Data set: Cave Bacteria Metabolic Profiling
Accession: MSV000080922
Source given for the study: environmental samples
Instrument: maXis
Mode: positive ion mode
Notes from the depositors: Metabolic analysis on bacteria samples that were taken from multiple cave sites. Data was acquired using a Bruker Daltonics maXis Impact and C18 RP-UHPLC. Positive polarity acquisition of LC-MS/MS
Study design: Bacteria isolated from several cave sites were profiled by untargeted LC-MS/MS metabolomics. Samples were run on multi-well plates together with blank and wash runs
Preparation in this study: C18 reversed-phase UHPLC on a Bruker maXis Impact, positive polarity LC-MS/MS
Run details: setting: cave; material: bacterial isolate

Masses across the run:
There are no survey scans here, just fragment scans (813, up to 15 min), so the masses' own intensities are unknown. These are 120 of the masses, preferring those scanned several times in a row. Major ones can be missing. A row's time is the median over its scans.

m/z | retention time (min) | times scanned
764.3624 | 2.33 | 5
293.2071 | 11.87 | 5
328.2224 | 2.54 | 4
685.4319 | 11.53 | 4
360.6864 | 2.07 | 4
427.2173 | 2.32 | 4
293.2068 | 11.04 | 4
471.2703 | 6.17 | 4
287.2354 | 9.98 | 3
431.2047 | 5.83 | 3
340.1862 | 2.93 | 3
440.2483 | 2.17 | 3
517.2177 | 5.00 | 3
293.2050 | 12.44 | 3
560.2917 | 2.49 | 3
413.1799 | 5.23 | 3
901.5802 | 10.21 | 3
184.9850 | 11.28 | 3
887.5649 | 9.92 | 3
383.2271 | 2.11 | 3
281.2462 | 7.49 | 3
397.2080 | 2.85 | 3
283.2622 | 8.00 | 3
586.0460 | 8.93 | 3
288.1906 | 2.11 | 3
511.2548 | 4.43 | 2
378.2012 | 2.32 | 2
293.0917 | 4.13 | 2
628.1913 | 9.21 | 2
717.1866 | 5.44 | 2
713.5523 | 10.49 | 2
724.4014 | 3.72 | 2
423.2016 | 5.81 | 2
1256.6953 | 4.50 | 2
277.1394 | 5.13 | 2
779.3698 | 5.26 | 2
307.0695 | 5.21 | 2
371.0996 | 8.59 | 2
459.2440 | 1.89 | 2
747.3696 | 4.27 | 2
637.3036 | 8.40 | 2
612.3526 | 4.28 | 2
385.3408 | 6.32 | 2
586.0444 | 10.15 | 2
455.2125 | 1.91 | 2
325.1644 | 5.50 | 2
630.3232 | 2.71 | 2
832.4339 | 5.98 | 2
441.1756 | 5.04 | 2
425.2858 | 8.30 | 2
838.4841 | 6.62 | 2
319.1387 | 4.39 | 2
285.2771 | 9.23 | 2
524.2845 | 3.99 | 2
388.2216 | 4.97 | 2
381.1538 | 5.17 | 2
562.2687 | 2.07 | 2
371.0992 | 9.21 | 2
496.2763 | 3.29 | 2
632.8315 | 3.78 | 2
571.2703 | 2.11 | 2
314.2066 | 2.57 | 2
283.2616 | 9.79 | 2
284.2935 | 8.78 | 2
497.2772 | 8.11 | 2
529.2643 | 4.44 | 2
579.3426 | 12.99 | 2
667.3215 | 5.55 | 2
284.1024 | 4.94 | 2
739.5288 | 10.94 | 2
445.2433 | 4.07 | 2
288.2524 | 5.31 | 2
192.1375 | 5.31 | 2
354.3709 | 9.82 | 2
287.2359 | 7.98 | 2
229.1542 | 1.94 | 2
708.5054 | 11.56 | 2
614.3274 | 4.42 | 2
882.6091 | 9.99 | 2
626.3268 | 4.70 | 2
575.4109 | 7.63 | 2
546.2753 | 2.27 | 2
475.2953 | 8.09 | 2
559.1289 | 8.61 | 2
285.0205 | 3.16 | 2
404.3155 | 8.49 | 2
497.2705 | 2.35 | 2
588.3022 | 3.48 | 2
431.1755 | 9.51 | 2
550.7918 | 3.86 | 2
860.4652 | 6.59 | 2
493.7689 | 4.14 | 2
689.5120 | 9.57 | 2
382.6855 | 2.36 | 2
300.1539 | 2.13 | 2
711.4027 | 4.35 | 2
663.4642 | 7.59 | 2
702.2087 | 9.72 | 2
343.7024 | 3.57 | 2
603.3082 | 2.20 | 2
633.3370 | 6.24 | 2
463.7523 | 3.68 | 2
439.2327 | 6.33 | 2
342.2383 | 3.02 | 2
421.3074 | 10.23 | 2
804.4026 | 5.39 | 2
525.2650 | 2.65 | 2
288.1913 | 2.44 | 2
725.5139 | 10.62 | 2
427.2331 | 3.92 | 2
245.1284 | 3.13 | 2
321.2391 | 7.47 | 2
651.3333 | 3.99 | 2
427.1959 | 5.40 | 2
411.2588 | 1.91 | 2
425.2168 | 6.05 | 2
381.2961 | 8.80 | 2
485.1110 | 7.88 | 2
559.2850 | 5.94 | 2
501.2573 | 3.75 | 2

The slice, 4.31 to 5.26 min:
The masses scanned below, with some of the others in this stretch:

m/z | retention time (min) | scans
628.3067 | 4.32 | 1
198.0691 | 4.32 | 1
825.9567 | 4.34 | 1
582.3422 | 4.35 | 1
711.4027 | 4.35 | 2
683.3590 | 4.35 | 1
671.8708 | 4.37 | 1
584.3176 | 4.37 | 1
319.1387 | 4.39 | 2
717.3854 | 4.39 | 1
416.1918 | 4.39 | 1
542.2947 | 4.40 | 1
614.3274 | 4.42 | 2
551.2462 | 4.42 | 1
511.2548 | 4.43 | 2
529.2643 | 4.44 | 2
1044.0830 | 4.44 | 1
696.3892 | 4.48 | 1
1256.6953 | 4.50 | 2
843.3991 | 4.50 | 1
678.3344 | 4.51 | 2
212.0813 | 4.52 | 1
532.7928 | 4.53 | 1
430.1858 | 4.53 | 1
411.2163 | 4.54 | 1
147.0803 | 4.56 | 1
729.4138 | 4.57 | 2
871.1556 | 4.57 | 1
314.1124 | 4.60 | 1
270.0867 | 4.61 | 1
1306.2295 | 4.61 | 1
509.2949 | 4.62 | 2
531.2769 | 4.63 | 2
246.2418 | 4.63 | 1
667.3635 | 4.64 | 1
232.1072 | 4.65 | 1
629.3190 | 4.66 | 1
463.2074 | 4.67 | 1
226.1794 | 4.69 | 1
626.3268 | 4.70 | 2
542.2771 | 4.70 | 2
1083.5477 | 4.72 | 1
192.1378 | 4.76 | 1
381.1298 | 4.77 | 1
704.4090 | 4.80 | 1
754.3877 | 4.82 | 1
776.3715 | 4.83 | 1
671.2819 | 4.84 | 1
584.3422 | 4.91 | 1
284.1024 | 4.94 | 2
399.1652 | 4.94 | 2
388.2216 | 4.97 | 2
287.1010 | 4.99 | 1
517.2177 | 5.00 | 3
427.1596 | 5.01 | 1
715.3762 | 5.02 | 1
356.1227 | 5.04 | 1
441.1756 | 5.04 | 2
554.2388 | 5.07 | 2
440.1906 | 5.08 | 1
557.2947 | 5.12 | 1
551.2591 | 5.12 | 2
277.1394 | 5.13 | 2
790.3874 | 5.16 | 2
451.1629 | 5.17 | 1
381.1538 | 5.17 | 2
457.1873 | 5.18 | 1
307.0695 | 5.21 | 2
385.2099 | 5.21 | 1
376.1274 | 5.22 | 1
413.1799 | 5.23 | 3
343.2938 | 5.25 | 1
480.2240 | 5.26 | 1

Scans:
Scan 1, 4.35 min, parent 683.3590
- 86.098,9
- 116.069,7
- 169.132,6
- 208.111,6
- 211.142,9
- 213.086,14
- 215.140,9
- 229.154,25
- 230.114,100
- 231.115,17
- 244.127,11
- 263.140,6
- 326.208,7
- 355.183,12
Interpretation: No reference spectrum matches. No formula scored well. Small ions: 116.069 C5H10NO2+, 86.098 C5H12N+.

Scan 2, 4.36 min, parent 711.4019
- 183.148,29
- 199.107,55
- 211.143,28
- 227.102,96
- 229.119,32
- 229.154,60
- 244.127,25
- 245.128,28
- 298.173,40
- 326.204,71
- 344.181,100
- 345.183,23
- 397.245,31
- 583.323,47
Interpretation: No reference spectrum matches. No formula scored well.

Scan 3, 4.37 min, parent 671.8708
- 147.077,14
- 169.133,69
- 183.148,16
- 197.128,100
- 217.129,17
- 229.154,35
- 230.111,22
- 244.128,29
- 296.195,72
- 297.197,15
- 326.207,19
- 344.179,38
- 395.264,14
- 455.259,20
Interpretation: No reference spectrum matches. No formula scored well.

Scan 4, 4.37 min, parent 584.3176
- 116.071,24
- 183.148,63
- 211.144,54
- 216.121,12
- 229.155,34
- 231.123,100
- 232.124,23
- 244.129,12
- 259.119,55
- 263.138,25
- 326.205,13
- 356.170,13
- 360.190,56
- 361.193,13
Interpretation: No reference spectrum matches. No formula scored well. Small ions: 116.071 C5H10NO2+.

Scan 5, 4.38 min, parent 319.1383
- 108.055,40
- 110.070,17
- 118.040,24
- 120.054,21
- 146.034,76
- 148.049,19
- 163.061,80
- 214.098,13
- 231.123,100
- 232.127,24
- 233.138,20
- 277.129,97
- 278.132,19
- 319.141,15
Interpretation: Ion C15H19N4O4+, likely [M+H]+ of C15H18N4O4; structure open.
Peak assignments: m/z 319.141 C15H19N4O4+ precursor | m/z 277.129 C13H17N4O3+ (loss of C2H2O) | m/z 233.138 C12H17N4O+ (loss of C3H2O3) | m/z 231.123 C12H15N4O+ (loss of C3H4O3) | m/z 214.098 C12H12N3O+ | m/z 163.061 C7H7N4O+ | m/z 148.049 C7H6N3O+ | m/z 146.034 C7H4N3O+ | m/z 120.054 C6H6N3+ | m/z 118.040 C6H4N3+ | m/z 110.070 C5H8N3+ | m/z 108.055 C5H6N3+

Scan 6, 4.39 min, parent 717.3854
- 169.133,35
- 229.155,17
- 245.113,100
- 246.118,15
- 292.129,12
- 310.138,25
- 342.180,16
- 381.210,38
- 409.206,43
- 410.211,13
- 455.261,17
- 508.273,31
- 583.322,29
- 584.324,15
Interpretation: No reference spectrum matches. No formula scored well.

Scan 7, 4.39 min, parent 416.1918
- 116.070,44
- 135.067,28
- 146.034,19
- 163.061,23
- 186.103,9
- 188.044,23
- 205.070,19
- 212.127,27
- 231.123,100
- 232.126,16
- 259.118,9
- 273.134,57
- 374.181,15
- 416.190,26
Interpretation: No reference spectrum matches. No formula scored well. Precursor loses C2H2O to 374.181. Small ions: 116.070 C5H10NO2+.

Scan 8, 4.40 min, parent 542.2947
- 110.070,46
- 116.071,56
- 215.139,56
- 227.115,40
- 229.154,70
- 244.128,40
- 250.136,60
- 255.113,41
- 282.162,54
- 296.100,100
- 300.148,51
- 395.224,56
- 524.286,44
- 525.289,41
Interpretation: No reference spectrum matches. No formula scored well. Precursor loses H2O to 524.286. Small ions: 116.071 C5H10NO2+.

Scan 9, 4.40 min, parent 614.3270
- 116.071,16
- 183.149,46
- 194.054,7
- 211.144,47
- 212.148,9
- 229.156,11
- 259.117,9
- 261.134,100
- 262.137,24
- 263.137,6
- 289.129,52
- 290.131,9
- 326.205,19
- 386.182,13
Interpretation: Tentative composition C30H44N7O7+.
Peak assignments: m/z 229.156 C11H21N2O3+ | m/z 211.144 C11H19N2O2+ | m/z 183.149 C10H19N2O+ | m/z 116.071 C5H10NO2+

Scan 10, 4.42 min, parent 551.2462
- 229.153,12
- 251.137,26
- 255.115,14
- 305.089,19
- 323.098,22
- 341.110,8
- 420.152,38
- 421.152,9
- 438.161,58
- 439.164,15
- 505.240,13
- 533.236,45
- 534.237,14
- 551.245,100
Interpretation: Tentative composition C27H36N4NaO7+. This scan alone may not settle the call.
Peak assignments: m/z 551.245 C27H36N4NaO7+ precursor | m/z 533.236 C27H34N4NaO6+ (loss of H2O) | m/z 505.240 C26H34N4NaO5+ (loss of CH2O2) | m/z 438.161 C21H25N3NaO6+ | m/z 420.152 C21H23N3NaO5+

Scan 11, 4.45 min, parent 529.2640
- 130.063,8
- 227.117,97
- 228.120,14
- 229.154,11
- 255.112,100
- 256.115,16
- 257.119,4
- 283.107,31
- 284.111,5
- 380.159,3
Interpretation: Tentative composition C27H37N4O7+. Another ion of the same compound would help confirm this.
Peak assignments: m/z 255.112 C15H15N2O2+ | m/z 229.154 C11H21N2O3+ | m/z 227.117 C14H15N2O+

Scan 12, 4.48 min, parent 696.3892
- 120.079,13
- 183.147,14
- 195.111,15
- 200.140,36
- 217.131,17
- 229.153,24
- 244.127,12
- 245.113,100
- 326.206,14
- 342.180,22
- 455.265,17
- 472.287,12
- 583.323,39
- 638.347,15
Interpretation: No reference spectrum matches. No formula scored well.

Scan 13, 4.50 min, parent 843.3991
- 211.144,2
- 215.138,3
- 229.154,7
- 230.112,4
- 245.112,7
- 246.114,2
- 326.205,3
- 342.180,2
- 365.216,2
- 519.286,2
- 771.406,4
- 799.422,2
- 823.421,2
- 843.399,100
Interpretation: Tentative composition C41H56N8NaO10+. Another ion of the same compound would help confirm this.

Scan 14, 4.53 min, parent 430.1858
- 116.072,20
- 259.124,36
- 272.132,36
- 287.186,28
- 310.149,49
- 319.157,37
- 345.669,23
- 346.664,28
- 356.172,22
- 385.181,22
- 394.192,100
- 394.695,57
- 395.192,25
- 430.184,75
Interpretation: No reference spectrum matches. No formula scored well. Small ions: 116.072 C5H10NO2+.

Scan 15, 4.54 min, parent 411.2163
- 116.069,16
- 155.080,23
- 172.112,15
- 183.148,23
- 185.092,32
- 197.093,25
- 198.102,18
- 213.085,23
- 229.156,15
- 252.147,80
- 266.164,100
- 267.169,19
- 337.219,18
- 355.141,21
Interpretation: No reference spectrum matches. No formula scored well. Precursor loses C2H2O3 to 337.219. Small ions: 116.069 C5H10NO2+.

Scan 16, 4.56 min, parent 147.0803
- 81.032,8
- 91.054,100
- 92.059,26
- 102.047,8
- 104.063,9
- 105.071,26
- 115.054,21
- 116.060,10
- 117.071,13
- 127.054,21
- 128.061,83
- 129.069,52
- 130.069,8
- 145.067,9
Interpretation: Tentative composition C10H11O+.
Peak assignments: m/z 129.069 C10H9+ (loss of H2O) | m/z 117.071 C9H9+ (loss of CH2O) | m/z 115.054 C9H7+ (loss of CH4O) | m/z 105.071 C8H9+ (loss of C2H2O) | m/z 91.054 C7H7+ (loss of C3H4O) | m/z 81.032 C5H5O+ (loss of C5H6)

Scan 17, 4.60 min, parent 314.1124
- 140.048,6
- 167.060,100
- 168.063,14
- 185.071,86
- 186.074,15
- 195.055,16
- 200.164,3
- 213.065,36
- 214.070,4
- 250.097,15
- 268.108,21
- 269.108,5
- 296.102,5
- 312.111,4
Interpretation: [M+H]+ of C16H15N3O4; best candidate, uncertain: CC(O)C(NC(=O)c1cc2c(cn1)[nH]c1ccccc12)C(=O)O.
Peak assignments: m/z 296.102 C16H14N3O3+ (loss of H2O) | m/z 268.108 C15H14N3O2+ (loss of CH2O2) | m/z 250.097 C15H12N3O+ (loss of CH2O2 + H2O) | m/z 213.065 C12H9N2O2+ | m/z 195.055 C12H7N2O+ | m/z 185.071 C11H9N2O+ | m/z 167.060 C11H7N2+ | m/z 140.048 C10H6N+
Structure candidates for C16H15N3O4 [M+H]+, most likely first: CC(O)C(NC(=O)c1cc2c(cn1)[nH]c1ccccc12)C(=O)O: 0.61 | CC(O)C(NC(=O)c1nccc2c1[nH]c1ccccc12)C(=O)O (in silico): 0.04 | other: 0.35

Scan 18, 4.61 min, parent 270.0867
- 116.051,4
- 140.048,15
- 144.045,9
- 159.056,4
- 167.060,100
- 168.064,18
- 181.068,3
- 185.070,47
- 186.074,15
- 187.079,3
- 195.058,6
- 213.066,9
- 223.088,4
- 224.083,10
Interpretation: Ion C14H12N3O3+, likely [M+H]+ of C14H11N3O3; structure open.
Peak assignments: m/z 224.083 C13H10N3O+ (loss of CH2O2) | m/z 213.066 C12H9N2O2+ (loss of C2H3NO) | m/z 195.058 C12H7N2O+ (loss of C2H5NO2) | m/z 185.070 C11H9N2O+ (loss of C3H3NO2) | m/z 167.060 C11H7N2+ | m/z 159.056 C9H7N2O+ | m/z 144.045 C9H6NO+ | m/z 140.048 C10H6N+
Structure candidates for C14H11N3O3 [M+H]+, most likely first: O=C(O)CNC(=O)c1cc2c(cn1)[nH]c1ccccc12 (in silico): 0.09 | O=C(O)CNC(=O)c1nccc2c1[nH]c1ccccc12 (in silico): 0.08 | other: 0.83

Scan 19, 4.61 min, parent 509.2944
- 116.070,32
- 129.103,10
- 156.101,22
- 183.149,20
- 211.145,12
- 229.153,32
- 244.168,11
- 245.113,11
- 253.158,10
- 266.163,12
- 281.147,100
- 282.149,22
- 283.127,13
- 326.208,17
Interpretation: Ion C25H41N4O7+, likely [M+H]+ of C25H40N4O7; structure open. Likely class: Polypeptides. This scan alone may not settle the call.
Peak assignments: m/z 326.208 C16H28N3O4+ | m/z 245.113 C10H17N2O5+ | m/z 229.153 C11H21N2O3+ | m/z 211.145 C11H19N2O2+ | m/z 183.149 C10H19N2O+ | m/z 156.101 C8H14NO2+ | m/z 129.103 C6H13N2O+ | m/z 116.070 C5H10NO2+

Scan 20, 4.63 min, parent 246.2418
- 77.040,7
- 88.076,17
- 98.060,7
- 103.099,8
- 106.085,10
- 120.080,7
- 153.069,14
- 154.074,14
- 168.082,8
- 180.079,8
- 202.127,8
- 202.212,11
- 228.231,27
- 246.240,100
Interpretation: Tentative composition C14H32NO2+.

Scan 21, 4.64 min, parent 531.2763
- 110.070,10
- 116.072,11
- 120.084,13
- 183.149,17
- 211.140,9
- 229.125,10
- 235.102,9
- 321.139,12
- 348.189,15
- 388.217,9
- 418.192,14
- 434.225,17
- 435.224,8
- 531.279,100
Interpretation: Elutes with scan 19, and together they fit one molecule, C25H40N4O7, as [M+H]+ there and [M+Na]+ here. The ion is then C25H40N4NaO7+.
Peak assignments: m/z 531.279 C25H40N4NaO7+ precursor | m/z 418.192 C19H29N3NaO6+ | m/z 183.149 C10H19N2O+ | m/z 116.072 C5H10NO2+

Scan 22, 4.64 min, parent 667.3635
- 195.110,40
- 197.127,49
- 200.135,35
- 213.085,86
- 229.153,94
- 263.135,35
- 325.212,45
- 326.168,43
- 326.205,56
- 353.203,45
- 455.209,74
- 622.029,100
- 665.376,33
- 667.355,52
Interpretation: Tentative composition C34H48N7O7+. The selected precursor is its M+1 isotope peak.

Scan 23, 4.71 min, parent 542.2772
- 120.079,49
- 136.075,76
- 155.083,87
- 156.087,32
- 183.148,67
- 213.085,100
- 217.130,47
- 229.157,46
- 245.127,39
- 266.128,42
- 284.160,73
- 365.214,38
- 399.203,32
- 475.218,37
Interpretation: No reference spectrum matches. No formula scored well.

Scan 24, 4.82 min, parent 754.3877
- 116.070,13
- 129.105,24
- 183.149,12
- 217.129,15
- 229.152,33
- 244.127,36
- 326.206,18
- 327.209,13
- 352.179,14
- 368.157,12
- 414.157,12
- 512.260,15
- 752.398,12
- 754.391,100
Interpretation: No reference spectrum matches. No formula scored well. Small ions: 116.070 C5H10NO2+.

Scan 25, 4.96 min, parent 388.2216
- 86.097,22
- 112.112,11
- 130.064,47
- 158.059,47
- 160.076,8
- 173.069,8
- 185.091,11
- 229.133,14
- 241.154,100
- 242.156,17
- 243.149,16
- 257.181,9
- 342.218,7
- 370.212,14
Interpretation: Tentative composition C21H30N3O4+. This scan alone may not settle the call.
Peak assignments: m/z 370.212 C21H28N3O3+ (loss of H2O) | m/z 342.218 C20H28N3O2+ (loss of CH2O2) | m/z 243.149 C15H19N2O+ | m/z 241.154 C12H21N2O3+ | m/z 229.133 C14H17N2O+ | m/z 185.091 C8H13N2O3+ | m/z 160.076 C10H10NO+ | m/z 158.059 C10H8NO+ | m/z 130.064 C9H8N+ | m/z 112.112 C7H14N+ | m/z 86.097 C5H12N+

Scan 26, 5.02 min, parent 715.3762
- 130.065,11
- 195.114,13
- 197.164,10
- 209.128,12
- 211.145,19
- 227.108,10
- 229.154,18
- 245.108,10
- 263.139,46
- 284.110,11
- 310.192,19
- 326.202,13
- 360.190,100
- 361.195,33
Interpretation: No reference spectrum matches. Ranked ion formulas (unconfirmed): C45H51N2O6+ 0.14.

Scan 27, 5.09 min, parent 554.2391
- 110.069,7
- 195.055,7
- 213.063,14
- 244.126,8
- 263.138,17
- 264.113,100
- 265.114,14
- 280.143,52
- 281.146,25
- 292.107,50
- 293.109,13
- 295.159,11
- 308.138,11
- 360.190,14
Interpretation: Tentative composition C31H32N5O5+.
Peak assignments: m/z 360.190 C19H26N3O4+ | m/z 295.159 C17H19N4O+ | m/z 264.113 C16H14N3O+ | m/z 263.138 C14H19N2O3+ | m/z 213.063 C7H9N4O4+ | m/z 195.055 C12H7N2O+

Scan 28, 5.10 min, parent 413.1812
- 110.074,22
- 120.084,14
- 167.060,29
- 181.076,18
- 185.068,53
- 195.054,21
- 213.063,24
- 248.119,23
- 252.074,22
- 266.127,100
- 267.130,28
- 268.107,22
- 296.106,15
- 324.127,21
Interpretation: [M+H]+ of C21H24N4O5; a weak lead is CC(C)C(NC(=O)c1cc2c(cn1)[nH]c1ccccc12)C(=O)NC(C(=O)O)C(C)O or something close to it. This scan alone may not settle the call.
Peak assignments: m/z 268.107 C15H14N3O2+ | m/z 266.127 C16H16N3O+ | m/z 248.119 C16H14N3+ | m/z 213.063 C7H9N4O4+ | m/z 195.054 C12H7N2O+ | m/z 181.076 C12H9N2+ | m/z 167.060 C11H7N2+

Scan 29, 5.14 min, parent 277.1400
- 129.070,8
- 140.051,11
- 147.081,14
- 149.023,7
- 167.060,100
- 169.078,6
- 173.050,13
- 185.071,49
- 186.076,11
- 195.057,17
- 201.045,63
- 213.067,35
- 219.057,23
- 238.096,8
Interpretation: Tentative composition C14H22NaO4+. Another ion of the same compound would help confirm this. Some main peaks are unassigned, so the spectrum may be mixed.

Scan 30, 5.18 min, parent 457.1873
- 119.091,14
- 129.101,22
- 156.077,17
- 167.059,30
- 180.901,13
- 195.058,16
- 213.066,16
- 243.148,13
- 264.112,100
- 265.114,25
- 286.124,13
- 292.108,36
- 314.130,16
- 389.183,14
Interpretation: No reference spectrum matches. No formula scored well.

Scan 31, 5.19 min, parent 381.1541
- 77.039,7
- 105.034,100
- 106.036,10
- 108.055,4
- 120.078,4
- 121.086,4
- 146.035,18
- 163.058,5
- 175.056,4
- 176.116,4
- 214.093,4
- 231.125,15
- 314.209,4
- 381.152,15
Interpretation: Tentative composition C17H26NaO8+. The call may need more than this one scan.
Peak assignments: m/z 381.152 C17H26NaO8+ precursor | m/z 231.125 C11H19O5+ | m/z 105.034 C7H5O+ | m/z 77.039 C6H5+

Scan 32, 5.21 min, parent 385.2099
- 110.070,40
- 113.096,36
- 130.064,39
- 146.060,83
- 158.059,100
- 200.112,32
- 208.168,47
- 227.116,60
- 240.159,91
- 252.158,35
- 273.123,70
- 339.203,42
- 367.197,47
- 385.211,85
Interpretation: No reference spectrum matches. Ranked ion formulas (unconfirmed): C20H30N2NaO4+ 0.08. Precursor loses H2O to 367.197, CH2O2 to 339.203.

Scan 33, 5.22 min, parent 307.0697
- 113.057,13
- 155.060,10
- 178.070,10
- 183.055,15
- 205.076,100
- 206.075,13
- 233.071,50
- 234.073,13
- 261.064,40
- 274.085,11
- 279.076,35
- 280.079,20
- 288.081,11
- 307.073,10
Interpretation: Ion C17H11N2O4+, likely [M+H]+ of C17H10N2O4; structure open. This scan alone may not settle the call.
Peak assignments: m/z 307.073 C17H11N2O4+ precursor | m/z 279.076 C16H11N2O3+ (loss of CO) | m/z 261.064 C16H9N2O2+ (loss of CH2O2) | m/z 233.071 C15H9N2O+ (loss of C2H2O3) | m/z 205.076 C14H9N2+ | m/z 183.055 C11H7N2O+ | m/z 155.060 C10H7N2+
Structure candidates for C17H10N2O4 [M+H]+, most likely first: 2,3-bis(furan-2-yl)quinoxaline-6-carboxylic acid, O=C(O)c1ccc2nc(-c3ccco3)c(-c3ccco3)nc2c1: 0.28 | other: 0.72

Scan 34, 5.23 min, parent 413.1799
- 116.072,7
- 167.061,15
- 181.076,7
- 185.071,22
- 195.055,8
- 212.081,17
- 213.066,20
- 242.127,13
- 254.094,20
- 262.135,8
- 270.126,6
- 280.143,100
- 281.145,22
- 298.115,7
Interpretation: Ion C21H25N4O5+, likely [M+H]+ of C21H24N4O5; structure open. This scan alone may not settle the call.
Peak assignments: m/z 298.115 C16H16N3O3+ | m/z 280.143 C17H18N3O+ | m/z 262.135 C17H16N3+ | m/z 213.066 C12H9N2O2+ | m/z 212.081 C12H10N3O+ | m/z 195.055 C12H7N2O+ | m/z 185.071 C11H9N2O+ | m/z 181.076 C12H9N2+ | m/z 167.061 C11H7N2+ | m/z 116.072 C5H10NO2+

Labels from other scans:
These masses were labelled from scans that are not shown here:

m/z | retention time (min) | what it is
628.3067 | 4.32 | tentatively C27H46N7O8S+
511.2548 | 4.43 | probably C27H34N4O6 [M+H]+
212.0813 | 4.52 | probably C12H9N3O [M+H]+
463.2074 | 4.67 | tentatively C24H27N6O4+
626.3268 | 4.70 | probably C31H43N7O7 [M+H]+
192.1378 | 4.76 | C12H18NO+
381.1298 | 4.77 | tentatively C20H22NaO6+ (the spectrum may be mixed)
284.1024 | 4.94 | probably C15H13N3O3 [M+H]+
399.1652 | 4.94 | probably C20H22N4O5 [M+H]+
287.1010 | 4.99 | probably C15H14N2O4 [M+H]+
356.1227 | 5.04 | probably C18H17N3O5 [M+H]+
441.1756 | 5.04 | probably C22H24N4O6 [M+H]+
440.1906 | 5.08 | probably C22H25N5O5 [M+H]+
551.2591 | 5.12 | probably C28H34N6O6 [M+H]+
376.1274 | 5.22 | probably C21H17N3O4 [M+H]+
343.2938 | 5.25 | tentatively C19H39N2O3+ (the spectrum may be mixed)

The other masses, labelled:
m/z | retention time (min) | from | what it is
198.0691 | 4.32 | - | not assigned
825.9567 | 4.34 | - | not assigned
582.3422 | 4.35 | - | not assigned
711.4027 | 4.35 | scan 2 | not assigned
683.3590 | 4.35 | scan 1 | not assigned
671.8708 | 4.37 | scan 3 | not assigned
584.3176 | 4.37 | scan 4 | not assigned
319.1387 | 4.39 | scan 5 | probably C15H18N4O4 [M+H]+
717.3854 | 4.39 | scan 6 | not assigned
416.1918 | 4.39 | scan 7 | not assigned
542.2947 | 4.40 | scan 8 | not assigned
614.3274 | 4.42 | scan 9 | tentatively C30H44N7O7+
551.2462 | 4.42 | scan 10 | tentatively C27H36N4NaO7+
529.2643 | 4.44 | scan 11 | tentatively C27H37N4O7+
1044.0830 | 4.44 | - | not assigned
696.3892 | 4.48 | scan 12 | not assigned
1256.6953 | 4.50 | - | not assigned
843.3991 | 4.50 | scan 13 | tentatively C41H56N8NaO10+
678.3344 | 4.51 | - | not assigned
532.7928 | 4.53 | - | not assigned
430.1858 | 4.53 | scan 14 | not assigned
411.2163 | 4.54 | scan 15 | not assigned
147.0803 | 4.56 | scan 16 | tentatively C10H11O+
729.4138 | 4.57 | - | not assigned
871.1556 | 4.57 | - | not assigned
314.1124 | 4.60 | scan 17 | tentatively CC(O)C(NC(=O)c1cc2c(cn1)[nH]c1ccccc12)C(=O)O, C16H15N3O4 [M+H]+
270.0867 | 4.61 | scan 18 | probably C14H11N3O3 [M+H]+
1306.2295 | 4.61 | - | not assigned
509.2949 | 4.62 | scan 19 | probably C25H40N4O7 [M+H]+
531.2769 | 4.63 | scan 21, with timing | probably [M+Na]+ of the molecule that gives 509.2949 (C25H40N4O7)
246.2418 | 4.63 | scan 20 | tentatively C14H32NO2+
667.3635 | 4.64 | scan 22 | perhaps an isotope peak of C34H48N7O7+
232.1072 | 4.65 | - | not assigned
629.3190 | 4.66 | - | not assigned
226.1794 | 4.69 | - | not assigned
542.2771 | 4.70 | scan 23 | not assigned
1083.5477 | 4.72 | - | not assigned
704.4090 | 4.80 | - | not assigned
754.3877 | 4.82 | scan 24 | not assigned
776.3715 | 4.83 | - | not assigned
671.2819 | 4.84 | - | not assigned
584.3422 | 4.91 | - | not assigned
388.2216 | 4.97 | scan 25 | tentatively C21H30N3O4+
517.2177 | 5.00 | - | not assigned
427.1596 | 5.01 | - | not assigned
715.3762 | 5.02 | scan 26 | not assigned
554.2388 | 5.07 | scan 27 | tentatively C31H32N5O5+
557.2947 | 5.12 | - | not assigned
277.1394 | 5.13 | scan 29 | tentatively C14H22NaO4+ (the spectrum may be mixed)
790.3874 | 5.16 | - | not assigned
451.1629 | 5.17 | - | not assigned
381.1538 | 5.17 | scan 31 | tentatively C17H26NaO8+
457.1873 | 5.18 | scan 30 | not assigned
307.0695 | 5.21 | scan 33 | probably C17H10N2O4 [M+H]+
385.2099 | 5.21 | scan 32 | not assigned
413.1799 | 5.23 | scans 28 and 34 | tentatively CC(C)C(NC(=O)c1cc2c(cn1)[nH]c1ccccc12)C(=O)NC(C(=O)O)C(C)O or an isomer, C21H24N4O5 [M+H]+
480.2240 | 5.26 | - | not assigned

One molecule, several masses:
- At 4.62 min, 2 masses probably come from one molecule, C25H40N4O7: 509.2949 [M+H]+ and 531.2769 [M+Na]+.